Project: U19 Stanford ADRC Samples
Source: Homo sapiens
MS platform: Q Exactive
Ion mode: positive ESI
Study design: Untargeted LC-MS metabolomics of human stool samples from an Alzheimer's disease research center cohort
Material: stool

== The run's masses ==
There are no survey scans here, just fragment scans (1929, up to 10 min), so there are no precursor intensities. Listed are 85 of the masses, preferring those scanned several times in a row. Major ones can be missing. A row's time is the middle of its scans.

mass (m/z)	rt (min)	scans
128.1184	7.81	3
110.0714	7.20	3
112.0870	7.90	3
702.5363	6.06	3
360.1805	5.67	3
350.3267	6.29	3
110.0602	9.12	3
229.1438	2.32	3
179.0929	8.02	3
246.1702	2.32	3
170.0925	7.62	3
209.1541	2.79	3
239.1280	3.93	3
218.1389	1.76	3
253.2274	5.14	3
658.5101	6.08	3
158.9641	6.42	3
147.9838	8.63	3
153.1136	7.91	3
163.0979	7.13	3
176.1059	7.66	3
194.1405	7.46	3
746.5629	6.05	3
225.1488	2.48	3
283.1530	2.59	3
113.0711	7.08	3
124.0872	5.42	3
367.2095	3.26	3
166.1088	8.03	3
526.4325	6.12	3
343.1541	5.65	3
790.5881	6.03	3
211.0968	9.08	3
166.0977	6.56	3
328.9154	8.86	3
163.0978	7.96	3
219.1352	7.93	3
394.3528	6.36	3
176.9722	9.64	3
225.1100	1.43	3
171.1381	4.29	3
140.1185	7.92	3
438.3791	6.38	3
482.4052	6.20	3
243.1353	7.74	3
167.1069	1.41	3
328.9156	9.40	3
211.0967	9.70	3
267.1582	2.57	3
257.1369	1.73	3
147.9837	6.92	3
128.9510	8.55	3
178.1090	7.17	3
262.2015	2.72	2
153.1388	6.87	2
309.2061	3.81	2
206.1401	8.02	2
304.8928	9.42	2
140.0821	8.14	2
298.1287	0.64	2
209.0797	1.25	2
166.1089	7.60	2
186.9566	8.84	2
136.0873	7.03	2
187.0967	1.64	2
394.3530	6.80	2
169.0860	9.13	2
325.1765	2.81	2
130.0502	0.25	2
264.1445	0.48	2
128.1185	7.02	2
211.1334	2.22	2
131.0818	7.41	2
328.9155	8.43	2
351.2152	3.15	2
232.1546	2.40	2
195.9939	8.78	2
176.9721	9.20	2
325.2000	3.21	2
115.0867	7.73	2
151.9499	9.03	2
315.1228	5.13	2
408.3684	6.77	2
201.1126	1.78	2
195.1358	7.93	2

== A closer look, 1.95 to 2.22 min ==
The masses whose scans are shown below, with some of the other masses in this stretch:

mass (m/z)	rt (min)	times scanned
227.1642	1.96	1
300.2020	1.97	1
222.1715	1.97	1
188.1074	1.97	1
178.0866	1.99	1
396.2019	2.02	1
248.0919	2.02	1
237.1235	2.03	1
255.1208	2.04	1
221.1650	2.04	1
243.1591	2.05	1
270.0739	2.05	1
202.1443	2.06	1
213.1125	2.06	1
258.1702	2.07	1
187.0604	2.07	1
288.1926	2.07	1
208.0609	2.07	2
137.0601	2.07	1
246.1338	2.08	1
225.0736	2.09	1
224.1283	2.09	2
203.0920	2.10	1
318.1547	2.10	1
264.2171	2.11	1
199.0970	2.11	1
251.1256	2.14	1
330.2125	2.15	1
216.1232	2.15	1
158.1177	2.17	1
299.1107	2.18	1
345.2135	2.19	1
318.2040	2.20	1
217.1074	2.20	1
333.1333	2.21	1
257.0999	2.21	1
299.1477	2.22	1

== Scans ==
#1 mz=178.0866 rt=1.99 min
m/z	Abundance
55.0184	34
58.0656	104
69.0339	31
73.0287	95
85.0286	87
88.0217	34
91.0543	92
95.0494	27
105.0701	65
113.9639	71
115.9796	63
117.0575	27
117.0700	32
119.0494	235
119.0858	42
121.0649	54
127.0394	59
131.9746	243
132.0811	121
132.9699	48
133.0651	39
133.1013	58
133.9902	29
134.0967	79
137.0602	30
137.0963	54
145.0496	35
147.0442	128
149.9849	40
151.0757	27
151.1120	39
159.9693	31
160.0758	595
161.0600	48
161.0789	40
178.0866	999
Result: Ion formula C10H12NO2+; adduct and structure open.
Fragment ions: 55.0184 C3H3O+ | 58.0656 C3H8N+ | 69.0339 C4H5O+ | 73.0287 C3H5O2+ | 85.0286 C4H5O2+ | 91.0543 C7H7+ | 95.0494 C6H7O+ | 105.0701 C8H9+ | 117.0700 C9H9+ | 119.0494 C8H7O+ | 119.0858 C9H11+ | 121.0649 C8H9O+ | 132.0811 C9H10N+ | 133.0651 C9H9O+ | 134.0967 C9H12N+ | 137.0602 C8H9O2+ | 147.0442 C9H7O2+ | 151.0757 C9H11O2+ | 160.0758 C10H10NO+ | 161.0600 C10H9O2+ | 178.0866 C10H12NO2+ precursor

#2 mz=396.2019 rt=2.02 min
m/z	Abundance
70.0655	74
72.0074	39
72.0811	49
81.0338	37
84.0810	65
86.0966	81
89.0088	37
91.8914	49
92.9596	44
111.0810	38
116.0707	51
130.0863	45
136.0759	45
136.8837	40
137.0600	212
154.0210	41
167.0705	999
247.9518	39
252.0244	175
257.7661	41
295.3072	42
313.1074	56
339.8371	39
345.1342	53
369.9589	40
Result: Ion C20H30NO7+, likely [M+NH4]+ of C20H26O7; structure open.
Fragment ions: 137.0600 C8H9O2+ | 167.0705 C9H11O3+

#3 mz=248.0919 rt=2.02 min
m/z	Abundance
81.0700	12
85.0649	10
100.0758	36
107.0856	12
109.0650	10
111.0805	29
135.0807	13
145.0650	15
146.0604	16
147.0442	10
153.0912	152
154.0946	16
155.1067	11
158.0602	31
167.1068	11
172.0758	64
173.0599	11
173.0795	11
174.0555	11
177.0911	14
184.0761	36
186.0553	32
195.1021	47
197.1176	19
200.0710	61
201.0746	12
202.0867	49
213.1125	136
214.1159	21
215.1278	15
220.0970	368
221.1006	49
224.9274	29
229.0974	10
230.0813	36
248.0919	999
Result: Ion C13H14NO4+, likely [M+H]+ of C13H13NO4; structure open.
Fragment ions: 100.0758 C5H10NO+ | 111.0805 C7H11O+ | 145.0650 C10H9O+ | 146.0604 C9H8NO+ | 158.0602 C10H8NO+ | 172.0758 C11H10NO+ | 184.0761 C12H10NO+ | 186.0553 C11H8NO2+ | 200.0710 C12H10NO2+ | 202.0867 C12H12NO2+ | 220.0970 C12H14NO3+ | 230.0813 C13H12NO3+ | 248.0919 C13H14NO4+ precursor

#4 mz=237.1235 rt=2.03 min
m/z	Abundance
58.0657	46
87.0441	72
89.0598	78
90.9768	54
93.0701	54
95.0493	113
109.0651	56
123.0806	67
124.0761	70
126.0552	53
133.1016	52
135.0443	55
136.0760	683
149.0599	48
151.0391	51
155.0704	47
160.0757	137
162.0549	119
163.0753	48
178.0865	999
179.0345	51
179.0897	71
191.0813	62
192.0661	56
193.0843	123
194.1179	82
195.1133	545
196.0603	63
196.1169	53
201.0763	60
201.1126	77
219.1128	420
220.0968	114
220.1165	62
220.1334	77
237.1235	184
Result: Ion formula C12H17N2O3+; adduct and structure open.
Fragment ions: 58.0657 C3H8N+ | 87.0441 C4H7O2+ | 93.0701 C7H9+ | 95.0493 C6H7O+ | 109.0651 C7H9O+ | 123.0806 C8H11O+ | 124.0761 C7H10NO+ | 126.0552 C6H8NO2+ | 133.1016 C10H13+ | 135.0443 C8H7O2+ | 136.0760 C8H10NO+ | 149.0599 C9H9O2+ | 151.0391 C8H7O3+ | 155.0704 C8H11O3+ | 160.0757 C10H10NO+ | 162.0549 C9H8NO2+ | 163.0753 C10H11O2+ | 178.0865 C10H12NO2+ | 191.0813 C10H11N2O2+ | 192.0661 C10H10NO3+ | 194.1179 C11H16NO2+ | 195.1133 C10H15N2O2+ | 219.1128 C12H15N2O2+ | 220.0968 C12H14NO3+ | 237.1235 C12H17N2O3+ precursor

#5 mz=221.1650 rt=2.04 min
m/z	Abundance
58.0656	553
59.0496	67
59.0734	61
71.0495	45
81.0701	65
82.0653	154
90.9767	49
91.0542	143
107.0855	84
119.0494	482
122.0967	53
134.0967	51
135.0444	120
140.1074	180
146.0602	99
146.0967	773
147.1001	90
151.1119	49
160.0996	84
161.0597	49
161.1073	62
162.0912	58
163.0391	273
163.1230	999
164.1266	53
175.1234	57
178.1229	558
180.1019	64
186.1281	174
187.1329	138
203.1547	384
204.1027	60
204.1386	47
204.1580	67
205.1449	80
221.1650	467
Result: Ion C13H21N2O+, likely [M+H]+ of C13H20N2O; structure open.
Fragment ions: 58.0656 C3H8N+ | 59.0496 C3H7O+ | 71.0495 C4H7O+ | 81.0701 C6H9+ | 82.0653 C5H8N+ | 91.0542 C7H7+ | 107.0855 C8H11+ | 119.0494 C8H7O+ | 122.0967 C8H12N+ | 134.0967 C9H12N+ | 140.1074 C8H14NO+ | 146.0967 C10H12N+ | 151.1119 C10H15O+ | 161.1073 C10H13N2+ | 162.0912 C10H12NO+ | 163.1230 C10H15N2+ | 175.1234 C11H15N2+ | 178.1229 C11H16NO+ | 186.1281 C13H16N+ | 203.1547 C13H19N2+ | 204.1386 C13H18NO+ | 221.1650 C13H21N2O+ precursor

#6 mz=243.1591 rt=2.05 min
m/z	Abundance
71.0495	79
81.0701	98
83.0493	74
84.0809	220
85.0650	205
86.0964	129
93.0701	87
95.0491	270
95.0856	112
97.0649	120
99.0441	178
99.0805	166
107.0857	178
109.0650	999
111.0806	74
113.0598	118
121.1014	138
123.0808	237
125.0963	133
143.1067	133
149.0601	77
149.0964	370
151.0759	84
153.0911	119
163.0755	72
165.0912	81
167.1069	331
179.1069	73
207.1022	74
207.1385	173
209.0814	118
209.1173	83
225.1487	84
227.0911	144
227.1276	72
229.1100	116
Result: Losses from the precursor: 2 H2O to 207.1385. Small ions: 143.1067 C8H15O2+, 125.0963 C8H13O+, 123.0808 C8H11O+, 121.1014 C9H13+, 113.0598 C6H9O2+, 111.0806 C7H11O+, 109.0650 C7H9O+, 107.0857 C8H11+, 99.0805 C6H11O+, 99.0441 C5H7O2+, 97.0649 C6H9O+, 95.0856 C7H11+, 95.0491 C6H7O+, 93.0701 C7H9+, 86.0964 C5H12N+, 85.0650 C5H9O+, 84.0809 C5H10N+, 83.0493 C5H7O+, 81.0701 C6H9+, 71.0495 C4H7O+.

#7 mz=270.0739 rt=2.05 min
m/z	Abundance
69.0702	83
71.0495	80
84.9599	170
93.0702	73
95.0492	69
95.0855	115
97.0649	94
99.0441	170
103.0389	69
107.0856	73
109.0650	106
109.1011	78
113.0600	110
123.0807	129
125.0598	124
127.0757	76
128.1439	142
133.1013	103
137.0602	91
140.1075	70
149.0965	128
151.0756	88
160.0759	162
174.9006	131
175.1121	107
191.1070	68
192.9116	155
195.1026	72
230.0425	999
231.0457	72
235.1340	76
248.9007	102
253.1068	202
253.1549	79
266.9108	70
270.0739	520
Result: Elutes with scan 3, and together they fit one molecule, C13H13NO4, as [M+H]+ there and [M+Na]+ here. That would make the ion C13H13NNaO4+.
Fragment ions: 69.0702 C5H9+ | 71.0495 C4H7O+ | 93.0702 C7H9+ | 95.0492 C6H7O+ | 95.0855 C7H11+ | 97.0649 C6H9O+ | 99.0441 C5H7O2+ | 103.0389 C4H7O3+ | 107.0856 C8H11+ | 109.0650 C7H9O+ | 113.0600 C6H9O2+ | 123.0807 C8H11O+ | 125.0598 C7H9O2+ | 127.0757 C7H11O2+ | 133.1013 C10H13+ | 137.0602 C8H9O2+ | 149.0965 C10H13O+ | 151.0756 C9H11O2+ | 160.0759 C10H10NO+ | 230.0425 C10H9NNaO4+ | 270.0739 C13H13NNaO4+ precursor

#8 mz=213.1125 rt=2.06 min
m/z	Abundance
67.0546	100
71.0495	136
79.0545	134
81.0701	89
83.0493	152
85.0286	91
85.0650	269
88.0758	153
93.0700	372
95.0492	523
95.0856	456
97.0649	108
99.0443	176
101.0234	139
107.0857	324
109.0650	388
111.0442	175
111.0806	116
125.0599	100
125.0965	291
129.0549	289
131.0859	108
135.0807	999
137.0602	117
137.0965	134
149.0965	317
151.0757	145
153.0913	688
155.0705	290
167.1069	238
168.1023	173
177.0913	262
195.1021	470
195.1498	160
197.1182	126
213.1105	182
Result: Ion formula C11H17O4+; adduct and structure open.
Fragment ions: 67.0546 C5H7+ | 71.0495 C4H7O+ | 79.0545 C6H7+ | 81.0701 C6H9+ | 83.0493 C5H7O+ | 85.0286 C4H5O2+ | 85.0650 C5H9O+ | 93.0700 C7H9+ | 95.0492 C6H7O+ | 95.0856 C7H11+ | 97.0649 C6H9O+ | 99.0443 C5H7O2+ | 101.0234 C4H5O3+ | 107.0857 C8H11+ | 109.0650 C7H9O+ | 111.0442 C6H7O2+ | 111.0806 C7H11O+ | 125.0599 C7H9O2+ | 125.0965 C8H13O+ | 129.0549 C6H9O3+ | 131.0859 C10H11+ | 135.0807 C9H11O+ | 137.0602 C8H9O2+ | 137.0965 C9H13O+ | 149.0965 C10H13O+ | 151.0757 C9H11O2+ | 153.0913 C9H13O2+ | 155.0705 C8H11O3+ | 167.1069 C10H15O2+ | 177.0913 C11H13O2+ | 195.1021 C11H15O3+ | 213.1105 C11H17O4+ precursor

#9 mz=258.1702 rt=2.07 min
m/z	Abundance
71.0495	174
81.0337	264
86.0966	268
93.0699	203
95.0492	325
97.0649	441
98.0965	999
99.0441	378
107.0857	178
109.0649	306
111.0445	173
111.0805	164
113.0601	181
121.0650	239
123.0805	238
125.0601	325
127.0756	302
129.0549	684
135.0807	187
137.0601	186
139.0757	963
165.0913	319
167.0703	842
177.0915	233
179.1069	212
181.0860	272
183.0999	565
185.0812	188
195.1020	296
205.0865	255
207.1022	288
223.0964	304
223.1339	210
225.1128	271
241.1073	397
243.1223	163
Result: Ion formula C13H24NO4+; adduct and structure open.
Fragment ions: 71.0495 C4H7O+ | 81.0337 C5H5O+ | 93.0699 C7H9+ | 95.0492 C6H7O+ | 97.0649 C6H9O+ | 99.0441 C5H7O2+ | 107.0857 C8H11+ | 109.0649 C7H9O+ | 111.0445 C6H7O2+ | 111.0805 C7H11O+ | 113.0601 C6H9O2+ | 121.0650 C8H9O+ | 123.0805 C8H11O+ | 125.0601 C7H9O2+ | 127.0756 C7H11O2+ | 129.0549 C6H9O3+ | 135.0807 C9H11O+ | 137.0601 C8H9O2+ | 139.0757 C8H11O2+ | 165.0913 C10H13O2+ | 177.0915 C11H13O2+ | 179.1069 C11H15O2+ | 181.0860 C10H13O3+ | 185.0812 C9H13O4+ | 195.1020 C11H15O3+ | 223.1339 C13H19O3+

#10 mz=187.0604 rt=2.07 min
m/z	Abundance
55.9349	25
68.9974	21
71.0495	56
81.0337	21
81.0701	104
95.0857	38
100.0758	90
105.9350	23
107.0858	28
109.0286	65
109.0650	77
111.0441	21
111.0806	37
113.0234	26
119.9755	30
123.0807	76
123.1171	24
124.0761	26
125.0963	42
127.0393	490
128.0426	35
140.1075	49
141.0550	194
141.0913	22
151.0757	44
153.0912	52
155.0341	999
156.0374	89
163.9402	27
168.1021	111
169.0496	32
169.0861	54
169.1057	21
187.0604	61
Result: Ion C8H11O5+, likely [M+H]+ of C8H10O5; structure open.
Fragment ions: 71.0495 C4H7O+ | 81.0701 C6H9+ | 109.0286 C6H5O2+ | 109.0650 C7H9O+ | 127.0393 C6H7O3+ | 141.0550 C7H9O3+ | 155.0341 C7H7O4+ | 187.0604 C8H11O5+ precursor
Ranked candidates for C8H10O5 [M+H]+: methyl 2-(3-methoxy-5-oxo-2H-furan-2-yl)acetate, COC(=O)CC1OC(=O)C=C1OC: 33% | methyl 2-(4-hydroxy-3-methyl-5-oxo-2H-furan-2-yl)acetate, COC(=O)CC1OC(=O)C(O)=C1C: 4% | methyl 3-(2,5-dioxooxolan-3-yl)propanoate, COC(=O)CCC1CC(=O)OC1=O: 3% | something else: 60%

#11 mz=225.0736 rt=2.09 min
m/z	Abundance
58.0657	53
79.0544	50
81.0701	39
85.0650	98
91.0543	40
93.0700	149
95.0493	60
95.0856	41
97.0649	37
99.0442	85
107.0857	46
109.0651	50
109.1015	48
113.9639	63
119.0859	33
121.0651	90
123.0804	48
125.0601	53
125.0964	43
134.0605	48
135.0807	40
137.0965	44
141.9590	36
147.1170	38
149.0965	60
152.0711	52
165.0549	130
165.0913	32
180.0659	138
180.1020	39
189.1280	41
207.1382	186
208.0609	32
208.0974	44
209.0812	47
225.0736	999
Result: Ion C9H14NaO5+, likely [M+Na]+ of C9H14O5; structure open.
Fragment ions: 79.0544 C6H7+ | 81.0701 C6H9+ | 85.0650 C5H9O+ | 91.0543 C7H7+ | 93.0700 C7H9+ | 95.0493 C6H7O+ | 95.0856 C7H11+ | 97.0649 C6H9O+ | 99.0442 C5H7O2+ | 107.0857 C8H11+ | 109.0651 C7H9O+ | 121.0651 C8H9O+ | 123.0804 C8H11O+ | 125.0601 C7H9O2+ | 165.0549 C9H9O3+ | 225.0736 C9H14NaO5+ precursor

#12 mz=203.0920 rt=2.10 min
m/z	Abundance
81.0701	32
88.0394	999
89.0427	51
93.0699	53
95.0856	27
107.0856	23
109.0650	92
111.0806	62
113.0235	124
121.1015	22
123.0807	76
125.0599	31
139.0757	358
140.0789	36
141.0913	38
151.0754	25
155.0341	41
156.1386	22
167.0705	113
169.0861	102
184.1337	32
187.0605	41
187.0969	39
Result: Elutes with scan 11, and the two masses fit one molecule, C9H14O5, as [M+Na]+ there and [M+H]+ here. That would make the ion C9H15O5+.

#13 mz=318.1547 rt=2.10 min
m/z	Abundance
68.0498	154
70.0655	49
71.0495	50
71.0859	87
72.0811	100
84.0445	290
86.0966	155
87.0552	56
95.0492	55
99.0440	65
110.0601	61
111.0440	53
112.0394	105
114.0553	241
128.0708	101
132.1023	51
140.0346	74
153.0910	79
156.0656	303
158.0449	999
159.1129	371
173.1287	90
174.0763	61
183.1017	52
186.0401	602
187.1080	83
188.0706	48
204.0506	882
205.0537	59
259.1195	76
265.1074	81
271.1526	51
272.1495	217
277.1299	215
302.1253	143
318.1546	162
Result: Ion formula probably C14H24NO7+.
Fragment ions: 68.0498 C4H6N+ | 70.0655 C4H8N+ | 71.0495 C4H7O+ | 71.0859 C5H11+ | 72.0811 C4H10N+ | 84.0445 C4H6NO+ | 86.0966 C5H12N+ | 95.0492 C6H7O+ | 99.0440 C5H7O2+ | 110.0601 C6H8NO+ | 111.0440 C6H7O2+ | 112.0394 C5H6NO2+ | 114.0553 C5H8NO2+ | 128.0708 C6H10NO2+ | 132.1023 C6H14NO2+ | 140.0346 C6H6NO3+ | 153.0910 C9H13O2+ | 156.0656 C7H10NO3+ | 158.0449 C6H8NO4+ | 174.0763 C7H12NO4+ | 183.1017 C10H15O3+ | 186.0401 C7H8NO5+ | 188.0706 C11H10NO2+ | 204.0506 C7H10NO6+ | 265.1074 C14H17O5+ | 272.1495 C13H22NO5+ | 277.1299 C12H21O7+ | 302.1253 C13H20NO7+ | 318.1546 C14H24NO7+ precursor

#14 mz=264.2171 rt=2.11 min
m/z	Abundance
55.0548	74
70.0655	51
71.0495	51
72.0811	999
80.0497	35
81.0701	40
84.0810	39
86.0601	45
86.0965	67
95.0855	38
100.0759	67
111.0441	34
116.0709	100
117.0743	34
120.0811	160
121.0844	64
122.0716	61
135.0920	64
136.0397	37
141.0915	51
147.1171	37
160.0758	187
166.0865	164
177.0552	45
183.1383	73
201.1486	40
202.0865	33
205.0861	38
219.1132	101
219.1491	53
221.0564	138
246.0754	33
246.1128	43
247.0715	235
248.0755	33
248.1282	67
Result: Ion formula probably C13H30NO4+.
Fragment ions: 55.0548 C4H7+ | 70.0655 C4H8N+ | 71.0495 C4H7O+ | 72.0811 C4H10N+ | 86.0601 C4H8NO+ | 86.0965 C5H12N+ | 100.0759 C5H10NO+ | 116.0709 C5H10NO2+ | 120.0811 C8H10N+ | 141.0915 C8H13O2+ | 183.1383 C11H19O2+

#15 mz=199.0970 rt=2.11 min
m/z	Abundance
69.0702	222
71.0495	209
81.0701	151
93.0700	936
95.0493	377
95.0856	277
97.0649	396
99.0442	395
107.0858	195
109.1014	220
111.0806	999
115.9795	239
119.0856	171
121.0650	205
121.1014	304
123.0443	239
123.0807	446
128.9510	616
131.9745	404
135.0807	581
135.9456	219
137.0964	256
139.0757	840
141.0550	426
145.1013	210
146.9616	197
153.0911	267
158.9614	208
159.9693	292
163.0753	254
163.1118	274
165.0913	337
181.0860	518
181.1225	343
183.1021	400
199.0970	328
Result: Ion formula C10H15O4+; adduct and structure open.
Fragment ions: 69.0702 C5H9+ | 71.0495 C4H7O+ | 81.0701 C6H9+ | 93.0700 C7H9+ | 95.0493 C6H7O+ | 95.0856 C7H11+ | 97.0649 C6H9O+ | 99.0442 C5H7O2+ | 107.0858 C8H11+ | 109.1014 C8H13+ | 111.0806 C7H11O+ | 119.0856 C9H11+ | 121.0650 C8H9O+ | 121.1014 C9H13+ | 123.0443 C7H7O2+ | 123.0807 C8H11O+ | 135.0807 C9H11O+ | 137.0964 C9H13O+ | 139.0757 C8H11O2+ | 141.0550 C7H9O3+ | 153.0911 C9H13O2+ | 163.0753 C10H11O2+ | 181.0860 C10H13O3+ | 199.0970 C10H15O4+ precursor

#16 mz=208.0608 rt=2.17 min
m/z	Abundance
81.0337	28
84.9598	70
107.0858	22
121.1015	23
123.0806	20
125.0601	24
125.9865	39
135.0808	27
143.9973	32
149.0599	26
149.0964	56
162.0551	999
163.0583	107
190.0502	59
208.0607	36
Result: Ion C10H10NO4+, likely [M+H]+ of C10H9NO4; structure open.
Fragment ions: 162.0551 C9H8NO2+ | 190.0502 C10H8NO3+ | 208.0607 C10H10NO4+ precursor

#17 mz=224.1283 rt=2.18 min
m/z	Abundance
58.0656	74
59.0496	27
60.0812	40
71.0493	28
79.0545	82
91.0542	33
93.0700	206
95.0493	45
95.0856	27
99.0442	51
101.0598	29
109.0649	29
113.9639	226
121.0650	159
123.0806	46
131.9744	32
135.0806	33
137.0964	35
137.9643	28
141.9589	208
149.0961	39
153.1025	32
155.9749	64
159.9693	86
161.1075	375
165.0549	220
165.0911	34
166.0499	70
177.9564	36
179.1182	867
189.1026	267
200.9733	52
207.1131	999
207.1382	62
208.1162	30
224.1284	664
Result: Ion formula probably C12H18NO3+. Some main peaks are unassigned, so the spectrum may be mixed.

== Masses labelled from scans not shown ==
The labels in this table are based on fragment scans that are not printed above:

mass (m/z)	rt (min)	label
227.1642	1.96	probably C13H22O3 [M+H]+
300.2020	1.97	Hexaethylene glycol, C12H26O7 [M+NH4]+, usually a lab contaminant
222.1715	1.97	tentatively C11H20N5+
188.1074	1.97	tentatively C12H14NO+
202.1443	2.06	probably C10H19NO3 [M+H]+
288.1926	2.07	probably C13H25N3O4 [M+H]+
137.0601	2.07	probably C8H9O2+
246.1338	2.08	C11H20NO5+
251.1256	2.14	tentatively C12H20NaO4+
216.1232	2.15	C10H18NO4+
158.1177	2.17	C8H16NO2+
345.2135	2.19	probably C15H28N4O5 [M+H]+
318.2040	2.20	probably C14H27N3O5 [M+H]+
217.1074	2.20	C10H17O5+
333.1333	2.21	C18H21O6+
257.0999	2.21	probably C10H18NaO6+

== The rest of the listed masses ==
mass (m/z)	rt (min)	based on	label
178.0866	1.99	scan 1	C10H12NO2+
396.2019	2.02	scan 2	probably C20H26O7 [M+NH4]+
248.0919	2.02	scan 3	probably C13H13NO4 [M+H]+
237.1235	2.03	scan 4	C12H17N2O3+
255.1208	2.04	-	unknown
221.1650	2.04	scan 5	probably C13H20N2O [M+H]+
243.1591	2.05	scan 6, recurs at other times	unknown (perhaps background, or a peak's tail)
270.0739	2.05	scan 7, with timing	probably [M+Na]+ of the molecule that gives 248.0919 (C13H13NO4)
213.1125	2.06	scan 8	C11H17O4+
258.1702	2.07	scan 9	C13H24NO4+
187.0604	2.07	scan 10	probably C8H10O5 [M+H]+
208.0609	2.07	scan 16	probably C10H9NO4 [M+H]+
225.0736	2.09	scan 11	probably C9H14O5 [M+Na]+
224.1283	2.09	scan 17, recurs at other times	tentatively C12H18NO3+ (the spectrum may be mixed) (perhaps background, or a peak's tail)
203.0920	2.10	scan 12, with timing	probably [M+H]+ of the molecule that gives 225.0736 (C9H14O5)
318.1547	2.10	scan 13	tentatively C14H24NO7+
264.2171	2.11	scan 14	tentatively C13H30NO4+
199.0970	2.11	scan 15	C10H15O4+
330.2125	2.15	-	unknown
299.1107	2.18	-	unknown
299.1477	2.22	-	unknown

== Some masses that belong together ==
- At 2.02 min, 2 masses probably come from one molecule, C13H13NO4: 248.0919 [M+H]+ and 270.0739 [M+Na]+.
- At 2.09 min, 2 masses probably come from one molecule, C9H14O5: 225.0736 [M+Na]+ and 203.0920 [M+H]+.